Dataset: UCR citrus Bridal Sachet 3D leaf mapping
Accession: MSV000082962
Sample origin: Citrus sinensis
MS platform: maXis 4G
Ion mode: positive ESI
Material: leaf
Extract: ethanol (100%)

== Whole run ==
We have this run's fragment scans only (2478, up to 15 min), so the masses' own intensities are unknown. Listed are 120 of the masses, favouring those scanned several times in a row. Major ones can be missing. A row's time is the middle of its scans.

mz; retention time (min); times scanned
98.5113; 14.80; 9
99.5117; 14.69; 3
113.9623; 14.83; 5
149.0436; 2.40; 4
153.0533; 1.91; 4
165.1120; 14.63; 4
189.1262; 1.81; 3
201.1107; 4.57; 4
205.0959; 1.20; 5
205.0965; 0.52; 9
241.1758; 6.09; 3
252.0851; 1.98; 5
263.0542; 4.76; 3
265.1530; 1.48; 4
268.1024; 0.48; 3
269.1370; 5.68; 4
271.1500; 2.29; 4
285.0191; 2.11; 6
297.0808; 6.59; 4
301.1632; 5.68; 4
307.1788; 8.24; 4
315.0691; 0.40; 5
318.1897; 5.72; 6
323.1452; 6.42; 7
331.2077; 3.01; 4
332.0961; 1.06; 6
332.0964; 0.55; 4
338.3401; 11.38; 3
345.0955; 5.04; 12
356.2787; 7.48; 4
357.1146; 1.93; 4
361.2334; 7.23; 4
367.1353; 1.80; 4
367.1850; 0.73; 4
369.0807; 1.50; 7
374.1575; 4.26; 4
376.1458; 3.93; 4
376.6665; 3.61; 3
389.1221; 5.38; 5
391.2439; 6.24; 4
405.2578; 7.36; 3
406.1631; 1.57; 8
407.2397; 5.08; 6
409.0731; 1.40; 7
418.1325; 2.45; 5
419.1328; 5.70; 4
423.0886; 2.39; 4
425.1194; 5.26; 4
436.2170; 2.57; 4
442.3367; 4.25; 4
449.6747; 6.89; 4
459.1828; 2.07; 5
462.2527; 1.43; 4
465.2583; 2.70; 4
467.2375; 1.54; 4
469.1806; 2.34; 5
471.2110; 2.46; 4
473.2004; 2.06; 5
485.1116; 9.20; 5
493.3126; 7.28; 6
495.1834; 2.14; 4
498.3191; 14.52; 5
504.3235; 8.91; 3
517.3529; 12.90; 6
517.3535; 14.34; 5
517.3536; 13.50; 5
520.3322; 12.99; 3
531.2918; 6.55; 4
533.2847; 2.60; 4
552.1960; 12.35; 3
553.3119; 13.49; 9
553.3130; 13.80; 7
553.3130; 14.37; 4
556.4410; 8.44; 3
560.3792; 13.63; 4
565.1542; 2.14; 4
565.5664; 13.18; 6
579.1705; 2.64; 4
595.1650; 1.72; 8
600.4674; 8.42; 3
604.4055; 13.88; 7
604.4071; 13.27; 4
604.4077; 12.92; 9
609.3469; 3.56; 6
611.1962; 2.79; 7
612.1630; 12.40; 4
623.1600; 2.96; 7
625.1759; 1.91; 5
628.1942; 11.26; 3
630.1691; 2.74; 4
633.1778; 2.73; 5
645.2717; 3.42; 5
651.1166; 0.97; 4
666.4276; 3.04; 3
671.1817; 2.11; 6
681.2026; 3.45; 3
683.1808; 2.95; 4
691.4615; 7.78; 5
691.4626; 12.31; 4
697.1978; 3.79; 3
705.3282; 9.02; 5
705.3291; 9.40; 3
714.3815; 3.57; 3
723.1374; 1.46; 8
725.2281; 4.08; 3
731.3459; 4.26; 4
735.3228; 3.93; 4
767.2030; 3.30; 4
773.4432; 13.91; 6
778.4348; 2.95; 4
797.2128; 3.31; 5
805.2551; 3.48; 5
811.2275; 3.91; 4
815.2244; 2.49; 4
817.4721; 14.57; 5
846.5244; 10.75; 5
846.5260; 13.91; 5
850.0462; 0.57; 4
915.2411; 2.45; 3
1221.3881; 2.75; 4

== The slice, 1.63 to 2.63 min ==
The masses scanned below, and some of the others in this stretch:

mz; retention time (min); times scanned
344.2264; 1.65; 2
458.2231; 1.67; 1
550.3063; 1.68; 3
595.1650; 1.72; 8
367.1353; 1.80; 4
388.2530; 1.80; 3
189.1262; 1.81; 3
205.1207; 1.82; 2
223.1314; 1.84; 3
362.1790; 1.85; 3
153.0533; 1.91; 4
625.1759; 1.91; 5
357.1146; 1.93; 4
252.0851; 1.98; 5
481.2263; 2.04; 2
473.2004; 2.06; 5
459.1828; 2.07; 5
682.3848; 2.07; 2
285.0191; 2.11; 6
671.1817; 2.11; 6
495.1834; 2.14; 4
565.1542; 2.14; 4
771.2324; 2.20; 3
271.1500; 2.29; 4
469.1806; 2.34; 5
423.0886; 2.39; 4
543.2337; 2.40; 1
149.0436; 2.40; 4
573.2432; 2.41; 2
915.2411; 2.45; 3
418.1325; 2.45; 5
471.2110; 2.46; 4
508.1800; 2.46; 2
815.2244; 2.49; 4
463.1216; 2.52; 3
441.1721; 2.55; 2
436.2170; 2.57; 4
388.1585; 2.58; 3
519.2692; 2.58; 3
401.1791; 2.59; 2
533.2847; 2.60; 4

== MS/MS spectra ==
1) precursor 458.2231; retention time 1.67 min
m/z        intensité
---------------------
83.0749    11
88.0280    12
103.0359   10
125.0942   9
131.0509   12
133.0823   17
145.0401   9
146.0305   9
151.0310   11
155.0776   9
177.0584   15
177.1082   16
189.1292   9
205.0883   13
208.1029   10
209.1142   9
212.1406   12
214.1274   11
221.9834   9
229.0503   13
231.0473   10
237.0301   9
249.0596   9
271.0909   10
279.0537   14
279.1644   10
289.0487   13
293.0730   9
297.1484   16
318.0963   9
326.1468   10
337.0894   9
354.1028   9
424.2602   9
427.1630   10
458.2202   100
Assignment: Tentative composition C18H36NO12+. Another ion of the same compound would help confirm this.

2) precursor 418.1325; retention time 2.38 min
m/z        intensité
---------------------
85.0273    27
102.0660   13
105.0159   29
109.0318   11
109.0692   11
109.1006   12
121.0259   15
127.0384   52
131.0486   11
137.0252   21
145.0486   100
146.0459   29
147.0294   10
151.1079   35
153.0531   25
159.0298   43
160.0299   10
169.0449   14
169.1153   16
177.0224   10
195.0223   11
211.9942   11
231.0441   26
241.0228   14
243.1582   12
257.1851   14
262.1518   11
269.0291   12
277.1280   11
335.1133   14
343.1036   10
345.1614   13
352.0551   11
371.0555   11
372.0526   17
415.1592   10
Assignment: Ion formula C17H24NO11+; adduct and structure open. A better scan would help confirm this.
Annotated peaks: 343.1036 = C15H19O9+ loss of C2H5NO2; 277.1280 = C12H21O7+; 269.0291 = C11H9O8+; 159.0298 = C6H7O5+; 153.0531 = C8H9O3+; 147.0294 = C5H7O5+; 145.0486 = C6H9O4+; 131.0486 = C9H7O+; 127.0384 = C6H7O3+; 109.1006 = C8H13+; 85.0273 = C4H5O2+

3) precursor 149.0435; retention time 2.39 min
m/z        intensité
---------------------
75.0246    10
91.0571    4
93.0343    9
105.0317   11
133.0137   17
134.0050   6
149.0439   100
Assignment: Tentative composition C5H9O5+. A better scan would help confirm this.

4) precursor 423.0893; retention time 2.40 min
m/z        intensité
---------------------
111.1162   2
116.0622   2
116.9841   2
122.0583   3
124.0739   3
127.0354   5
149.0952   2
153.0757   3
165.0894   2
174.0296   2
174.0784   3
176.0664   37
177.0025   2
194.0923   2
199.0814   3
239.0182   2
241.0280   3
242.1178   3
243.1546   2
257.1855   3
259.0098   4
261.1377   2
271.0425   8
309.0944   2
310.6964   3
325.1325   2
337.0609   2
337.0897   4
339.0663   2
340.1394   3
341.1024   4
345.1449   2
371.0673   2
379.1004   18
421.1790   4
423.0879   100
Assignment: Tentative composition C17H20NaO11+. A better scan would help confirm this.
Annotated peaks: 423.0879 = precursor; 379.1004 = C16H20NaO9+ loss of CO2; 339.0663 = C13H16NaO9+ loss of C4H4O2; 259.0098 = C9H7O9+; 239.0182 = C10H7O7+; 199.0814 = C6H15O7+; 177.0025 = C5H5O7+; 153.0757 = C5H13O5+; 149.0952 = C10H13O+; 127.0354 = C4H8NaO3+; 111.1162 = C8H15+

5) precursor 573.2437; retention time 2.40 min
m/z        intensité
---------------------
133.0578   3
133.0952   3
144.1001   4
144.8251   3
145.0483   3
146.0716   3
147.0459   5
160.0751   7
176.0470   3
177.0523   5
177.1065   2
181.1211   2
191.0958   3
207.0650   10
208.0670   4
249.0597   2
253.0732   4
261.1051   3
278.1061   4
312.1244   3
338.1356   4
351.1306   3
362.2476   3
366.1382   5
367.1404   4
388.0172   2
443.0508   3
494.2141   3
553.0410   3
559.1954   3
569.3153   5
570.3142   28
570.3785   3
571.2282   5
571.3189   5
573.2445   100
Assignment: Tentative composition C29H37N2O10+. A better scan would help confirm this.

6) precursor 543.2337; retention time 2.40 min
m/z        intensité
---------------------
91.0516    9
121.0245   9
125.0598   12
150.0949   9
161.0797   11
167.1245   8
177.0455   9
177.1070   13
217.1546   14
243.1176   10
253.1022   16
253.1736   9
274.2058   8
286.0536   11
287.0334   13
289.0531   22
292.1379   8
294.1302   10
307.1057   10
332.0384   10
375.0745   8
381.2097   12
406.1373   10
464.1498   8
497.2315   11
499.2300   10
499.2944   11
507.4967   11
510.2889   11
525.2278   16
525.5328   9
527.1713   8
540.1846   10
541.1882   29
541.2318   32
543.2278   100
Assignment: No confident formula. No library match.

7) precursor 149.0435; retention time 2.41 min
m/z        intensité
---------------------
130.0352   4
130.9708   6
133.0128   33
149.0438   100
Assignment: C5H9O5+; most likely C5H8O5 as [M+H]+. No structure assigned. A better scan would help confirm this.
Chance of each structure for C5H8O5 [M+H]+: Ribono-1,4-lactone, O=C1OC(CO)C(O)C1O: 0.22; something else: 0.78
Annotated peaks: 149.0438 = precursor; 133.0128 = C4H5O5+ loss of CH4

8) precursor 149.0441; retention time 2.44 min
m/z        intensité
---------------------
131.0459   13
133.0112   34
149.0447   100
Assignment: Ion formula C5H9O5+; adduct and structure open. A better scan would help confirm this.
Annotated peaks: 149.0447 = precursor; 133.0112 = C4H5O5+ loss of CH4

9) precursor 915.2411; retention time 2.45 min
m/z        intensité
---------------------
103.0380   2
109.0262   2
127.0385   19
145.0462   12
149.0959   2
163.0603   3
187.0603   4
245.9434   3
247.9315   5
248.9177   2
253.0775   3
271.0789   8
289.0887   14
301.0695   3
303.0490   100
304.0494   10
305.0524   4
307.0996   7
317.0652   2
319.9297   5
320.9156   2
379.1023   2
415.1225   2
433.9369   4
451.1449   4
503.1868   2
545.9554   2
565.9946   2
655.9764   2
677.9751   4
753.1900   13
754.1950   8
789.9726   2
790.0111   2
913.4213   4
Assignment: C39H47O25+; most likely C39H46O25 as [M+H]+. No structure assigned.
Annotated peaks: 307.0996 = C12H19O9+; 303.0490 = C15H11O7+; 289.0887 = C12H17O8+; 271.0789 = C12H15O7+; 127.0385 = C6H7O3+

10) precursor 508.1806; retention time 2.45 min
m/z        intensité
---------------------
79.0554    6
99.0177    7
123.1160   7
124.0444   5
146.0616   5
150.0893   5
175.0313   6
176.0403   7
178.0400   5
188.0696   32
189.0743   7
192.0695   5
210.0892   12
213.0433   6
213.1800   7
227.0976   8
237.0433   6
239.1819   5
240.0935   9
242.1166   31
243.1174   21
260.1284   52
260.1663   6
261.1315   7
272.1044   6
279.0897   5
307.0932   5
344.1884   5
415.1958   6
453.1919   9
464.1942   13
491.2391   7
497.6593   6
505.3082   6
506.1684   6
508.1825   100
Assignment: C24H30NO11+; most likely C24H29NO11 as [M+H]+. No structure assigned. A better scan would help confirm this.
Annotated peaks: 508.1825 = precursor; 464.1942 = C23H30NO9+ loss of CO2; 272.1044 = C19H14NO+; 260.1284 = C15H18NO3+; 243.1174 = C19H15+; 242.1166 = C15H16NO2+; 210.0892 = C14H12NO+; 188.0696 = C11H10NO2+; 150.0893 = C9H12NO+; 123.1160 = C9H15+; 79.0554 = C6H7+

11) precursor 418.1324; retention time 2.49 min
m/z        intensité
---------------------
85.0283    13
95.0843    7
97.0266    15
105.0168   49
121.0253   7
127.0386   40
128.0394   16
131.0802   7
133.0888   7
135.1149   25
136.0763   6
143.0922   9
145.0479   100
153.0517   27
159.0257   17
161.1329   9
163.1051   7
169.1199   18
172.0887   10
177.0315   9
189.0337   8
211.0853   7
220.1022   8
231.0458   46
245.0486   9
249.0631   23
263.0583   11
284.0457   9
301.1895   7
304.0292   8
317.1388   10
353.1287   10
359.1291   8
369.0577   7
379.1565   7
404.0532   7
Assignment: Tentative composition C17H24NO11+. A better scan would help confirm this.
Annotated peaks: 359.1291 = C16H23O9+ loss of CHNO2; 304.0292 = C10H10NO10+; 263.0583 = C6H15O11+; 245.0486 = C6H13O10+; 161.1329 = C12H17+; 145.0479 = C6H9O4+; 135.1149 = C10H15+; 127.0386 = C6H7O3+; 105.0168 = C3H5O4+; 97.0266 = C5H5O2+; 95.0843 = C7H11+; 85.0283 = C4H5O2+

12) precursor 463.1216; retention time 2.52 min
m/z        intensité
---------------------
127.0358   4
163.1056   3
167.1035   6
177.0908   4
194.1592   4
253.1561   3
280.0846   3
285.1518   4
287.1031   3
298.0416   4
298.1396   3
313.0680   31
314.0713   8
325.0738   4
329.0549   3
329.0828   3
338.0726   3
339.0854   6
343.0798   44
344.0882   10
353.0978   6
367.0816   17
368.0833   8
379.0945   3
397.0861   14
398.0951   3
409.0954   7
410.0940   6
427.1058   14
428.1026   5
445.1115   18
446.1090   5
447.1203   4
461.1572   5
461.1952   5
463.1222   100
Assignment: Ion formula C22H23O11+; adduct and structure open. A better scan would help confirm this.
Annotated peaks: 463.1222 = precursor; 445.1115 = C22H21O10+ loss of H2O; 367.0816 = C20H15O7+; 353.0978 = C20H17O6+; 343.0798 = C18H15O7+; 339.0854 = C19H15O6+; 325.0738 = C11H17O11+; 313.0680 = C17H13O6+; 287.1031 = C20H15O2+; 253.1561 = C18H21O+; 177.0908 = C11H13O2+

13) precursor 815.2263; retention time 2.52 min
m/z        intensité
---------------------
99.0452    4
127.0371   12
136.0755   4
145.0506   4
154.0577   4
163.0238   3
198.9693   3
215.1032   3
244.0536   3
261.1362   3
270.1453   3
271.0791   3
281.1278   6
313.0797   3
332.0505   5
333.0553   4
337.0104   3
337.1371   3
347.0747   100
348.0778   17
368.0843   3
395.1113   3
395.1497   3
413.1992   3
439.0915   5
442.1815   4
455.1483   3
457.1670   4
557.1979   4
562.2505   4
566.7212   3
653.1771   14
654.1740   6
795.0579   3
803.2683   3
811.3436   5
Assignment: C35H43O22+; most likely C35H42O22 as [M+H]+. No structure assigned.
Chance of each structure for C35H42O22 [M+H]+: COc1cc(-c2oc3c(OC)c(O)cc(O)c3c(=O)c2OC2OC(COC(=O)CC(C)(O)CC(=O)OC3OC(CO)C(O)C(O)C3O)C(O)C(O)C2O)ccc1O: 0.16; something else: 0.84
Annotated peaks: 457.1670 = C21H29O11+; 347.0747 = C17H15O8+; 127.0371 = C6H7O3+; 99.0452 = C5H7O2+

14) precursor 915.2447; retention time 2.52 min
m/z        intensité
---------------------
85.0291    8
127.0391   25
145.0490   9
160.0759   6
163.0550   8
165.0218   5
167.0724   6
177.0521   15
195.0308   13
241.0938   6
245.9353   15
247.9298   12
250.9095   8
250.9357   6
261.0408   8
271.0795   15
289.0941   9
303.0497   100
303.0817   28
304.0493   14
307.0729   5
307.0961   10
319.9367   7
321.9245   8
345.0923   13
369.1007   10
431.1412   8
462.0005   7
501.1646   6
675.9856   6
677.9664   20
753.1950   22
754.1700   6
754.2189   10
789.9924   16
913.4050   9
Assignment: C39H47O25+; most likely C39H50O27 as [M+H-2H2O]+. No structure assigned. A better scan would help confirm this.
Annotated peaks: 369.1007 = C13H21O12+; 307.0961 = C19H15O4+; 303.0497 = C15H11O7+; 271.0795 = C12H15O7+; 261.0408 = C13H9O6+; 163.0550 = C13H7+; 145.0490 = C6H9O4+; 127.0391 = C6H7O3+; 85.0291 = C4H5O2+

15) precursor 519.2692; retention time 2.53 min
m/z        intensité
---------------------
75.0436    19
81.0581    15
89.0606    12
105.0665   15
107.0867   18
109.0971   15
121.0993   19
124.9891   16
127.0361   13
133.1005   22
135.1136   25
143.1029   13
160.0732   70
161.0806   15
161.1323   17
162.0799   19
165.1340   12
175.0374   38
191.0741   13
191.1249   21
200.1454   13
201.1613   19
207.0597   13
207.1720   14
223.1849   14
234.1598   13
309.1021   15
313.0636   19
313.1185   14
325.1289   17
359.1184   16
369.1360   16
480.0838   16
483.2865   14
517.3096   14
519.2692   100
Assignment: C27H39N2O8+; most likely C27H38N2O8 as [M+H]+. No structure assigned. A better scan would help confirm this.
Annotated peaks: 519.2692 = precursor; 325.1289 = C16H21O7+; 313.1185 = C17H17N2O4+; 313.0636 = C12H13N2O8+; 207.1720 = C14H23O+; 207.0597 = C6H11N2O6+; 201.1613 = C15H21+; 175.0374 = C10H7O3+; 161.1323 = C12H17+; 161.0806 = C7H13O4+; 135.1136 = C5H15N2O2+; 133.1005 = C10H13+; 121.0993 = C9H13+; 107.0867 = C8H11+; 105.0665 = C3H9N2O2+; 75.0436 = C3H7O2+

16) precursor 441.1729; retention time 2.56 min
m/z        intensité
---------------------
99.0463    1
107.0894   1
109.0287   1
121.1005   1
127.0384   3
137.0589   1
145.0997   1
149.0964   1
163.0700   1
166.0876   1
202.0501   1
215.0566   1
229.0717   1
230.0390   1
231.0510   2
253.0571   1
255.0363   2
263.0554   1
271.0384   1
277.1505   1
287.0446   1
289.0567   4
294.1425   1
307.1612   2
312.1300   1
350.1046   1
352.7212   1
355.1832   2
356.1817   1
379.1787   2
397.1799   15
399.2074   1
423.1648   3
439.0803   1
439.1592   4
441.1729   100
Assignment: Tentative composition C19H30NaO10+.
Annotated peaks: 441.1729 = precursor; 423.1648 = C19H28NaO9+ loss of H2O; 397.1799 = C18H30NaO8+ loss of CO2; 289.0567 = C11H13O9+; 231.0510 = C9H11O7+; 229.0717 = C10H13O6+; 149.0964 = C10H13O+; 137.0589 = C8H9O2+; 127.0384 = C6H7O3+; 121.1005 = C9H13+; 109.0287 = C6H5O2+

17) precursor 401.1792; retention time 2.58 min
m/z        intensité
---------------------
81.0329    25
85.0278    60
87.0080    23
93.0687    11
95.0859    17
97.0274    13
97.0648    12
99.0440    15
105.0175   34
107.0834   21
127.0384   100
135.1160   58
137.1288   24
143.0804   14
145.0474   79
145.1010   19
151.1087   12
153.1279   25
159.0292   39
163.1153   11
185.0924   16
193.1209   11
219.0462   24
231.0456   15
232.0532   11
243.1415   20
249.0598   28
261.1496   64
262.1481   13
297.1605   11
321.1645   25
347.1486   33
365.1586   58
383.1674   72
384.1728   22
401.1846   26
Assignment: C19H29O9+; most likely C19H28O9 as [M+H]+. No structure assigned.
Annotated peaks: 383.1674 = C19H27O8+ loss of H2O; 365.1586 = C19H25O7+ loss of 2 H2O; 347.1486 = C19H23O6+ loss of 3 H2O; 261.1496 = C16H21O3+; 249.0598 = C9H13O8+; 193.1209 = C12H17O2+; 159.0292 = C6H7O5+; 153.1279 = C10H17O+; 145.1010 = C11H13+; 135.1160 = C10H15+; 127.0384 = C6H7O3+; 105.0175 = C3H5O4+; 99.0440 = C5H7O2+; 97.0648 = C6H9O+; 97.0274 = C5H5O2+; 95.0859 = C7H11+; 93.0687 = C7H9+; 87.0080 = C3H3O3+; 85.0278 = C4H5O2+; 81.0329 = C5H5O+

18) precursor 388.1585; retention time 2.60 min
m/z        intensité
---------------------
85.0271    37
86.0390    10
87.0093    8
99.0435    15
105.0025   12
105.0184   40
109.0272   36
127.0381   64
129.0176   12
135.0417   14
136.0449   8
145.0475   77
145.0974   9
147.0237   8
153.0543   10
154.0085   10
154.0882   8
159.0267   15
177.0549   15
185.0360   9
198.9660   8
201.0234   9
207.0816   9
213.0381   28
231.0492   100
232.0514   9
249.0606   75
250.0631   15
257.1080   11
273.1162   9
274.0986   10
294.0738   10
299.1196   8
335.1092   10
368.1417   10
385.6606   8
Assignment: C17H26NO9+; most likely C17H22O9 as [M+NH4]+. No structure assigned.
Annotated peaks: 335.1092 = C17H19O7+ loss of 2 H2O + NH3; 273.1162 = C9H21O9+; 249.0606 = C9H13O8+; 231.0492 = C9H11O7+; 213.0381 = C9H9O6+; 207.0816 = C15H11O+; 177.0549 = C10H9O3+; 159.0267 = C6H7O5+; 153.0543 = C8H9O3+; 145.0475 = C6H9O4+; 129.0176 = C5H5O4+; 127.0381 = C6H7O3+; 109.0272 = C6H5O2+; 105.0184 = C3H5O4+; 99.0435 = C5H7O2+; 85.0271 = C4H5O2+

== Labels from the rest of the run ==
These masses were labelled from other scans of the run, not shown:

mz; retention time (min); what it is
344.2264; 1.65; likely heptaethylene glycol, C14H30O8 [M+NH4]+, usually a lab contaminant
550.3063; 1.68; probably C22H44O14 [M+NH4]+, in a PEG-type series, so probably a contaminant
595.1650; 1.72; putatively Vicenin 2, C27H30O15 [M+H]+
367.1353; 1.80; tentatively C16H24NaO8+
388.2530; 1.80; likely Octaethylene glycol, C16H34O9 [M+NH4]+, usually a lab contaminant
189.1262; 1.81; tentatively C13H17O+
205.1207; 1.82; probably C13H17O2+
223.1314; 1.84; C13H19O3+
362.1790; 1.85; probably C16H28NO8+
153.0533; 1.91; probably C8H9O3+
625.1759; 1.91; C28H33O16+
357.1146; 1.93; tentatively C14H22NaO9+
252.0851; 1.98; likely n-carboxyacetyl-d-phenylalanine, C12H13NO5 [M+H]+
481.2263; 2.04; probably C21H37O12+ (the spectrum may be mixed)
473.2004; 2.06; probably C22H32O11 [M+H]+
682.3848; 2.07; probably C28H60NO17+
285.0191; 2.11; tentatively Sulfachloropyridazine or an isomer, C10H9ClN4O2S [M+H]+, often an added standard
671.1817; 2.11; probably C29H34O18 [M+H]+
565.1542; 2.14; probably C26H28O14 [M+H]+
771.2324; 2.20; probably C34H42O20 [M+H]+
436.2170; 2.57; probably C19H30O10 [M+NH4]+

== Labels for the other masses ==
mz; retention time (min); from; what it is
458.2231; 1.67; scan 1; tentatively C18H36NO12+
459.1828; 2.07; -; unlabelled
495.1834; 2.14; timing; probably [M+Na]+ of the molecule that gives 473.2004 (C22H32O11)
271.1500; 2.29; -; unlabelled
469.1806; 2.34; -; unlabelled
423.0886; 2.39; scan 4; tentatively C17H20NaO11+
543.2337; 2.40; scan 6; unlabelled
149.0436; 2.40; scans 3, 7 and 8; probably C5H8O5 [M+H]+
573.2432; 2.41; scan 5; tentatively C29H37N2O10+
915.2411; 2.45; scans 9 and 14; probably C39H46O25 [M+H]+
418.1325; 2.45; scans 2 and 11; probably C17H24NO11+
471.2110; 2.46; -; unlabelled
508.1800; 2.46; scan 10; probably C24H29NO11 [M+H]+
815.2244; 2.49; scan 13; probably C35H42O22 [M+H]+
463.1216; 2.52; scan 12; probably C22H23O11+
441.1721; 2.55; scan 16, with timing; probably [M+Na]+ of the molecule that gives 436.2170 (C19H30O10)
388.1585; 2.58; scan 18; probably C17H22O9 [M+NH4]+
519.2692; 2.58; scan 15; probably C27H38N2O8 [M+H]+
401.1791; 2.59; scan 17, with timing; probably [M+H-H2O]+ of the molecule that gives 436.2170 (C19H30O10)
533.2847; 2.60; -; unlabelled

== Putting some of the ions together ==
- At 2.06 min, 2 masses probably come from one molecule, C22H32O11: 473.2004 [M+H]+ and 495.1834 [M+Na]+.
- At 2.57 min, 3 masses probably come from one molecule, C19H30O10: 436.2170 [M+NH4]+, 441.1721 [M+Na]+ and 401.1791 [M+H-H2O]+.